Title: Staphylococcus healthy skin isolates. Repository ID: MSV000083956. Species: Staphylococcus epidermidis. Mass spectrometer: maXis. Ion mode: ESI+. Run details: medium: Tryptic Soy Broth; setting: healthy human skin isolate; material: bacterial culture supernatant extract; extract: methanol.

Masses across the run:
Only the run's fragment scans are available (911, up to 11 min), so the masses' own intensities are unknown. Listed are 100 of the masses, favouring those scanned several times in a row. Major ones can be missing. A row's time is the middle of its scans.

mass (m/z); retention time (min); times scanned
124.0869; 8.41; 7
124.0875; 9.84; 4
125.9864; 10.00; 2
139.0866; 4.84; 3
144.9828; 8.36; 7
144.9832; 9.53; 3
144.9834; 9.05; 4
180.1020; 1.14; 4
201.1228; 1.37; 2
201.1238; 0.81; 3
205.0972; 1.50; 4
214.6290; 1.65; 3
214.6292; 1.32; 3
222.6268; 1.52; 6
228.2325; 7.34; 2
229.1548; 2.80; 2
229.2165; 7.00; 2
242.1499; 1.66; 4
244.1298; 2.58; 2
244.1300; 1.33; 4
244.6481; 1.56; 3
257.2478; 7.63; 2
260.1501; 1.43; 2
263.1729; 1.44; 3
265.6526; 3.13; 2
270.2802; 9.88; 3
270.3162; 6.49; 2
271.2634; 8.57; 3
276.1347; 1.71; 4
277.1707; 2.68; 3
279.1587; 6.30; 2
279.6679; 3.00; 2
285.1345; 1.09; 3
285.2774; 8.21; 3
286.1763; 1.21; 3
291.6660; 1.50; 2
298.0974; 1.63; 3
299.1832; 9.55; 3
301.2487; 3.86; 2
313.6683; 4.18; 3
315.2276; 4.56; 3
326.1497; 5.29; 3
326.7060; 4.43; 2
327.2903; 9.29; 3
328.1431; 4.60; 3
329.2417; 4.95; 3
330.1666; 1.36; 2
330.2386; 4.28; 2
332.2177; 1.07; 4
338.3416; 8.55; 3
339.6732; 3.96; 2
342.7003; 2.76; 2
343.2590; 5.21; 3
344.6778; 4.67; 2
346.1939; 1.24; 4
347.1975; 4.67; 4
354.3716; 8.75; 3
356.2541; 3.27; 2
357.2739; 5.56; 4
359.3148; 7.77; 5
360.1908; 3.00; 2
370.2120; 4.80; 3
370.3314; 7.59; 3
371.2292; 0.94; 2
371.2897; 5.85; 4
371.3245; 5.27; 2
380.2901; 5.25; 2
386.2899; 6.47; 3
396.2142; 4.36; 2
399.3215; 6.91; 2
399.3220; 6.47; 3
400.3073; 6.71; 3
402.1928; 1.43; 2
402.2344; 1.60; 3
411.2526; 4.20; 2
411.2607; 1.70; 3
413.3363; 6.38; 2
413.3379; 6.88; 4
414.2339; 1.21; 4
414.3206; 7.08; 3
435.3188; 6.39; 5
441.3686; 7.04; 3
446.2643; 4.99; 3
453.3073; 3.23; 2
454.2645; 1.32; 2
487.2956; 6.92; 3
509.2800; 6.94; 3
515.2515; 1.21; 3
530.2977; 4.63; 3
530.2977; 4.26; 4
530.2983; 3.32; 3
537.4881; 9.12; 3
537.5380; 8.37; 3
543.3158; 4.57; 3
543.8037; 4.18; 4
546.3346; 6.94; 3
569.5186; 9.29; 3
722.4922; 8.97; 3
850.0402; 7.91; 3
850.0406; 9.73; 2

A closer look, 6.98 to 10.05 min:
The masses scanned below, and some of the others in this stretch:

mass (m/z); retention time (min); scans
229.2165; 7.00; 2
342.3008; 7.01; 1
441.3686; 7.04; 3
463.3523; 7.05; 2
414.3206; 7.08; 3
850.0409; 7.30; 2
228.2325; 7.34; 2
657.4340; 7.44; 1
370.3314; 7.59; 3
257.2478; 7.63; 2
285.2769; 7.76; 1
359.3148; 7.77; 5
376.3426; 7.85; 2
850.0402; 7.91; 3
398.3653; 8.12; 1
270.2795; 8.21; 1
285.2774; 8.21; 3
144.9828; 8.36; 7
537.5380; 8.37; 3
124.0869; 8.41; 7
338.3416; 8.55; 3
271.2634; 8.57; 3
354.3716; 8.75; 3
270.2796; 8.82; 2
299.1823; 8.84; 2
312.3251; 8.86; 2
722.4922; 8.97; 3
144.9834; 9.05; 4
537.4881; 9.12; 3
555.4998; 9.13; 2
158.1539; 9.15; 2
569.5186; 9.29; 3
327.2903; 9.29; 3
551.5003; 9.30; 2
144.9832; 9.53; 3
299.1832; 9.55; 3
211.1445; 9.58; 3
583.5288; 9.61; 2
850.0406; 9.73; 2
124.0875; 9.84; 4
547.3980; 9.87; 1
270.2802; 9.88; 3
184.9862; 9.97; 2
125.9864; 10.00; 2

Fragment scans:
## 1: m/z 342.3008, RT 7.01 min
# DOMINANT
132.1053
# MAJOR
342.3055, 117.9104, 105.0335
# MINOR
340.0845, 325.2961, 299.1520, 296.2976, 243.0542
The ion is C20H40NO3+. This scan alone may not settle the call. Some main peaks are unassigned, so the spectrum may be mixed.

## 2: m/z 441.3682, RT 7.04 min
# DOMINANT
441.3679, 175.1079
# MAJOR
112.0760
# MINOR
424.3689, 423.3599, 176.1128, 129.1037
Ion C25H49N2O4+, likely [M+H]+ of C25H48N2O4; structure open. Class: Carboxylic acids and derivatives.
Candidates for C25H48N2O4 [M+H]+, with the chance of each:
- CCCCCCCCCCCCCCCCCC(=O)NC(CCCNC(C)=O)C(=O)O (in silico) (12%)
- CCCCCCCCCCCCCCCCCC(=O)NCCCC(NC(C)=O)C(=O)O (in silico) (11%)
- none of these (77%)
Assigned peaks:
- m/z 112.0760 C6H10NO+
- m/z 129.1037 C6H13N2O+
- m/z 175.1079 C7H15N2O3+
- m/z 423.3599 C25H47N2O3+
- m/z 441.3679 precursor

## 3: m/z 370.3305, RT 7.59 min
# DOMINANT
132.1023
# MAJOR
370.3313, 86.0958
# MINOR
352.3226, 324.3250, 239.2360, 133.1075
Ion C22H44NO3+, likely [M+H]+ of C22H43NO3; structure open. Class: Carboxylic acids and derivatives.
Candidates for C22H43NO3 [M+H]+, with the chance of each:
- Leu-C16:0, CCCCCCCCCCCCCCCC(=O)NC(CC(C)C)C(=O)O (40%)
- N-Palmitoyl isoleucine, CCCCCCCCCCCCCCCC(=O)NC(C(=O)O)C(C)CC (15%)
- none of these (45%)
Assigned peaks:
- m/z 86.0958 C5H12N+
- m/z 132.1023 C6H14NO2+
- m/z 239.2360 C16H31O+
- m/z 324.3250 C21H42NO+
- m/z 352.3226 C22H42NO2+
- m/z 370.3313 precursor

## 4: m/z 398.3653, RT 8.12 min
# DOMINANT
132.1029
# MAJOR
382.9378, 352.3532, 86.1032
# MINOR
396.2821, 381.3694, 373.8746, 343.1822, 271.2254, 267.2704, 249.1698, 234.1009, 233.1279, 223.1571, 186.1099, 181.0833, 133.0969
Ion formula probably C24H48NO3+. This scan alone may not settle the call.

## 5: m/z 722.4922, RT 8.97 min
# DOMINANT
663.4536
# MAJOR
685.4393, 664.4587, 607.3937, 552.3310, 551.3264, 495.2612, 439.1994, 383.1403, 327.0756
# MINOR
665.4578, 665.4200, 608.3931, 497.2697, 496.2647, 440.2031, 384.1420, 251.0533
Ion formula probably C44H69NO5P+.
Assigned peaks:
- m/z 327.0756 C18H16O4P+
- m/z 439.1994 C26H32O4P+
- m/z 495.2612 C30H40O4P+
- m/z 551.3264 C34H48O4P+
- m/z 607.3937 C38H56O4P+
- m/z 608.3931 C37H55NO4P+
- m/z 663.4536 C42H64O4P+

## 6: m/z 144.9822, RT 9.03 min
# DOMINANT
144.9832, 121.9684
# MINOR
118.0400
The ion is C5H2N2NaS+. This scan alone may not settle the call. Some main peaks are unassigned, so the spectrum may be mixed.

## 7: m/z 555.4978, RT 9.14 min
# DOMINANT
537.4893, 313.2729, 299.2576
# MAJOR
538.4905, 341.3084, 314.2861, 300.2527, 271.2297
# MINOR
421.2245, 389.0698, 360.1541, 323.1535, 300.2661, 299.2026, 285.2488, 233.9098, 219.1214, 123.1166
Ion formula probably C34H67O5+.
Assigned peaks:
- m/z 123.1166 C9H15+
- m/z 219.1214 C10H19O5+
- m/z 271.2297 C16H31O3+
- m/z 299.2576 C18H35O3+
- m/z 313.2729 C19H37O3+
- m/z 341.3084 C21H41O3+
- m/z 537.4893 C34H65O4+

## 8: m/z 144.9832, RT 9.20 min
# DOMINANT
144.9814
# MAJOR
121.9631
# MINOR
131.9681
The ion is C5H2N2NaS+. This scan alone may not settle the call.

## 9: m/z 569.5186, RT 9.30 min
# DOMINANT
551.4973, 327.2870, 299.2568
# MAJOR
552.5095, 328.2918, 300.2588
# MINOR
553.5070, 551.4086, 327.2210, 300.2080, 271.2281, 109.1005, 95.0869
Ion formula probably C35H69O5+.
Assigned peaks:
- m/z 95.0869 C7H11+
- m/z 109.1005 C8H13+
- m/z 271.2281 C16H31O3+
- m/z 299.2568 C18H35O3+
- m/z 327.2870 C20H39O3+
- m/z 551.4973 C35H67O4+

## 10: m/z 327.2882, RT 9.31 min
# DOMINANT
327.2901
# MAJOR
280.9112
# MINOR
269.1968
Ion formula probably C20H39O3+. May be an in-source fragment.

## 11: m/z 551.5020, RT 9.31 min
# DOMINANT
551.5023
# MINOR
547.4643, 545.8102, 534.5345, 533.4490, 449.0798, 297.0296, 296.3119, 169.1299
The ion is C35H67O4+. Another ion of the same compound would help confirm this.

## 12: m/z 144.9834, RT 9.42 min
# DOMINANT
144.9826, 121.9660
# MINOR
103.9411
The ion is C5H2N2NaS+. This scan alone may not settle the call. Some main peaks are unassigned, so the spectrum may be mixed.

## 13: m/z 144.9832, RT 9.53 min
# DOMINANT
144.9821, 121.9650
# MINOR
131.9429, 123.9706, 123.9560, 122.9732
Ion formula probably C5H2N2NaS+. Some main peaks are unassigned, so the spectrum may be mixed.

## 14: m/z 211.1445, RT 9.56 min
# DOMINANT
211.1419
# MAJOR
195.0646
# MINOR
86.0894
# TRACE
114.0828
Ion formula probably C11H19N2O2+. This scan alone may not settle the call.

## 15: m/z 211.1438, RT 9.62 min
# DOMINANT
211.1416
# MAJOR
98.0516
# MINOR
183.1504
The ion is C11H19N2O2+. This scan alone may not settle the call.

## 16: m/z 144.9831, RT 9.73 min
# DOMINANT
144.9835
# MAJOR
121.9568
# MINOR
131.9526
Ion formula probably C5H2N2NaS+. This scan alone may not settle the call.

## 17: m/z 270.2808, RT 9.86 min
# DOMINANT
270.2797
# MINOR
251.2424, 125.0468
Ion formula probably C17H36NO+. This scan alone may not settle the call.

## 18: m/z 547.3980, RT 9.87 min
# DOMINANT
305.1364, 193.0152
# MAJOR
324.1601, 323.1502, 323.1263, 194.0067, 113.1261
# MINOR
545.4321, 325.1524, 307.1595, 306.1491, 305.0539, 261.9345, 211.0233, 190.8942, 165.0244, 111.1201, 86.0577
Ion C33H55O6+, likely [M+H]+ of C33H54O6; structure open.
Candidates for C33H54O6 [M+H]+, with the chance of each:
- Tris(2-ethylhexyl)trimellitate, CCCCC(CC)COC(=O)c1ccc(C(=O)OCC(CC)CCCC)c(C(=O)OCC(CC)CCCC)c1 (30%)
- trioctyl benzene-1,2,4-tricarboxylate, CCCCCCCCOC(=O)c1ccc(C(=O)OCCCCCCCC)c(C(=O)OCCCCCCCC)c1 (26%)
- CCCCCC(C)COC(=O)c1ccc(C(=O)OCCC(C)CCCC)c(C(=O)OCCCCC(C)CC)c1 (6%)
- tris(2-methylheptyl) benzene-1,2,4-tricarboxylate, CCCCCC(C)COC(=O)c1ccc(C(=O)OCC(C)CCCCC)c(C(=O)OCC(C)CCCCC)c1 (3%)
- none of these (35%)
Assigned peaks:
- m/z 193.0152 C9H5O5+
- m/z 211.0233 C9H7O6+
- m/z 305.1364 C17H21O5+
- m/z 323.1502 C17H23O6+

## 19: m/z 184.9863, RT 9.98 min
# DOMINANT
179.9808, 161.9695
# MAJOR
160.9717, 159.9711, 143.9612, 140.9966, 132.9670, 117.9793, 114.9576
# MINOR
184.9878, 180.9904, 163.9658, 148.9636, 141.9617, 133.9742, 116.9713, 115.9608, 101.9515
Reads as inorganic or metal-containing ion. This scan alone may not settle the call.

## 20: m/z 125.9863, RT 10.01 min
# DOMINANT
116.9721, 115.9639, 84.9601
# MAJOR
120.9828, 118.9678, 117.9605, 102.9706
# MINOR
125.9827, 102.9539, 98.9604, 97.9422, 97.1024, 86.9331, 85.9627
Reads as inorganic or metal-containing ion.

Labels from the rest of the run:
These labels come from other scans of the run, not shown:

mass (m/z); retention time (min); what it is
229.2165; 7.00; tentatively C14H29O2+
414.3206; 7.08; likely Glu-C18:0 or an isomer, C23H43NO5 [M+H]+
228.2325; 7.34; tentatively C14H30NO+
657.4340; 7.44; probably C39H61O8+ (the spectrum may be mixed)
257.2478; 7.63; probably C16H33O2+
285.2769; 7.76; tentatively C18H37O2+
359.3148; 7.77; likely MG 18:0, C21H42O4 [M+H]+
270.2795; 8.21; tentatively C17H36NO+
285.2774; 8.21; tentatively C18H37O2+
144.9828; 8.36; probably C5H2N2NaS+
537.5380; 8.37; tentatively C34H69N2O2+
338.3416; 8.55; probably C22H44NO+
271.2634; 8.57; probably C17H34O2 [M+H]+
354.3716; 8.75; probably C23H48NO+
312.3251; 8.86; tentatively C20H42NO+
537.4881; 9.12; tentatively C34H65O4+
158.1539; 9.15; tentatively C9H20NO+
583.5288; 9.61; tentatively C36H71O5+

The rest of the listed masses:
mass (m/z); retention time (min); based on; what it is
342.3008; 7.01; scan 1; probably C20H40NO3+ (the spectrum may be mixed)
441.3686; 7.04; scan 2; probably C25H48N2O4 [M+H]+
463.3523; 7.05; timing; probably [M+Na]+ of the molecule that gives 441.3686 (C25H48N2O4)
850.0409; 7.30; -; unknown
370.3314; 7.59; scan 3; probably C22H43NO3 [M+H]+
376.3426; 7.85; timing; probably [M+NH4]+ of the molecule that gives 359.3148 (likely MG 18:0)
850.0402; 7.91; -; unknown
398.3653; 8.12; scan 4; tentatively C24H48NO3+
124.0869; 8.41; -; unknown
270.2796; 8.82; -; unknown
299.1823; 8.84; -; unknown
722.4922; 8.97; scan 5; tentatively C44H69NO5P+
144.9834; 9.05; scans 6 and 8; probably C5H2N2NaS+ (the spectrum may be mixed)
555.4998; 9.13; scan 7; tentatively C34H67O5+
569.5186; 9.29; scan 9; tentatively C35H69O5+
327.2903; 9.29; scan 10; tentatively C20H39O3+
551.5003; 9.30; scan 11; probably C35H67O4+
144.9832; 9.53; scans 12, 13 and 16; probably C5H2N2NaS+ (the spectrum may be mixed)
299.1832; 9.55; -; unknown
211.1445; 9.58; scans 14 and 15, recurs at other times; tentatively C11H19N2O2+ (perhaps background, or a peak's tail)
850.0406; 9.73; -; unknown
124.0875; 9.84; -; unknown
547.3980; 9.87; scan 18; probably C33H54O6 [M+H]+
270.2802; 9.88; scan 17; tentatively C17H36NO+
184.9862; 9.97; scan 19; probably an inorganic or metal-containing ion
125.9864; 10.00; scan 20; probably an inorganic or metal-containing ion

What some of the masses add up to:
- At 7.04 min, 2 masses probably come from one molecule, C25H48N2O4: 441.3686 [M+H]+ and 463.3523 [M+Na]+.
- At 7.77 min, 2 masses probably come from one molecule, likely MG 18:0 (C21H42O4): 359.3148 [M+H]+ and 376.3426 [M+NH4]+.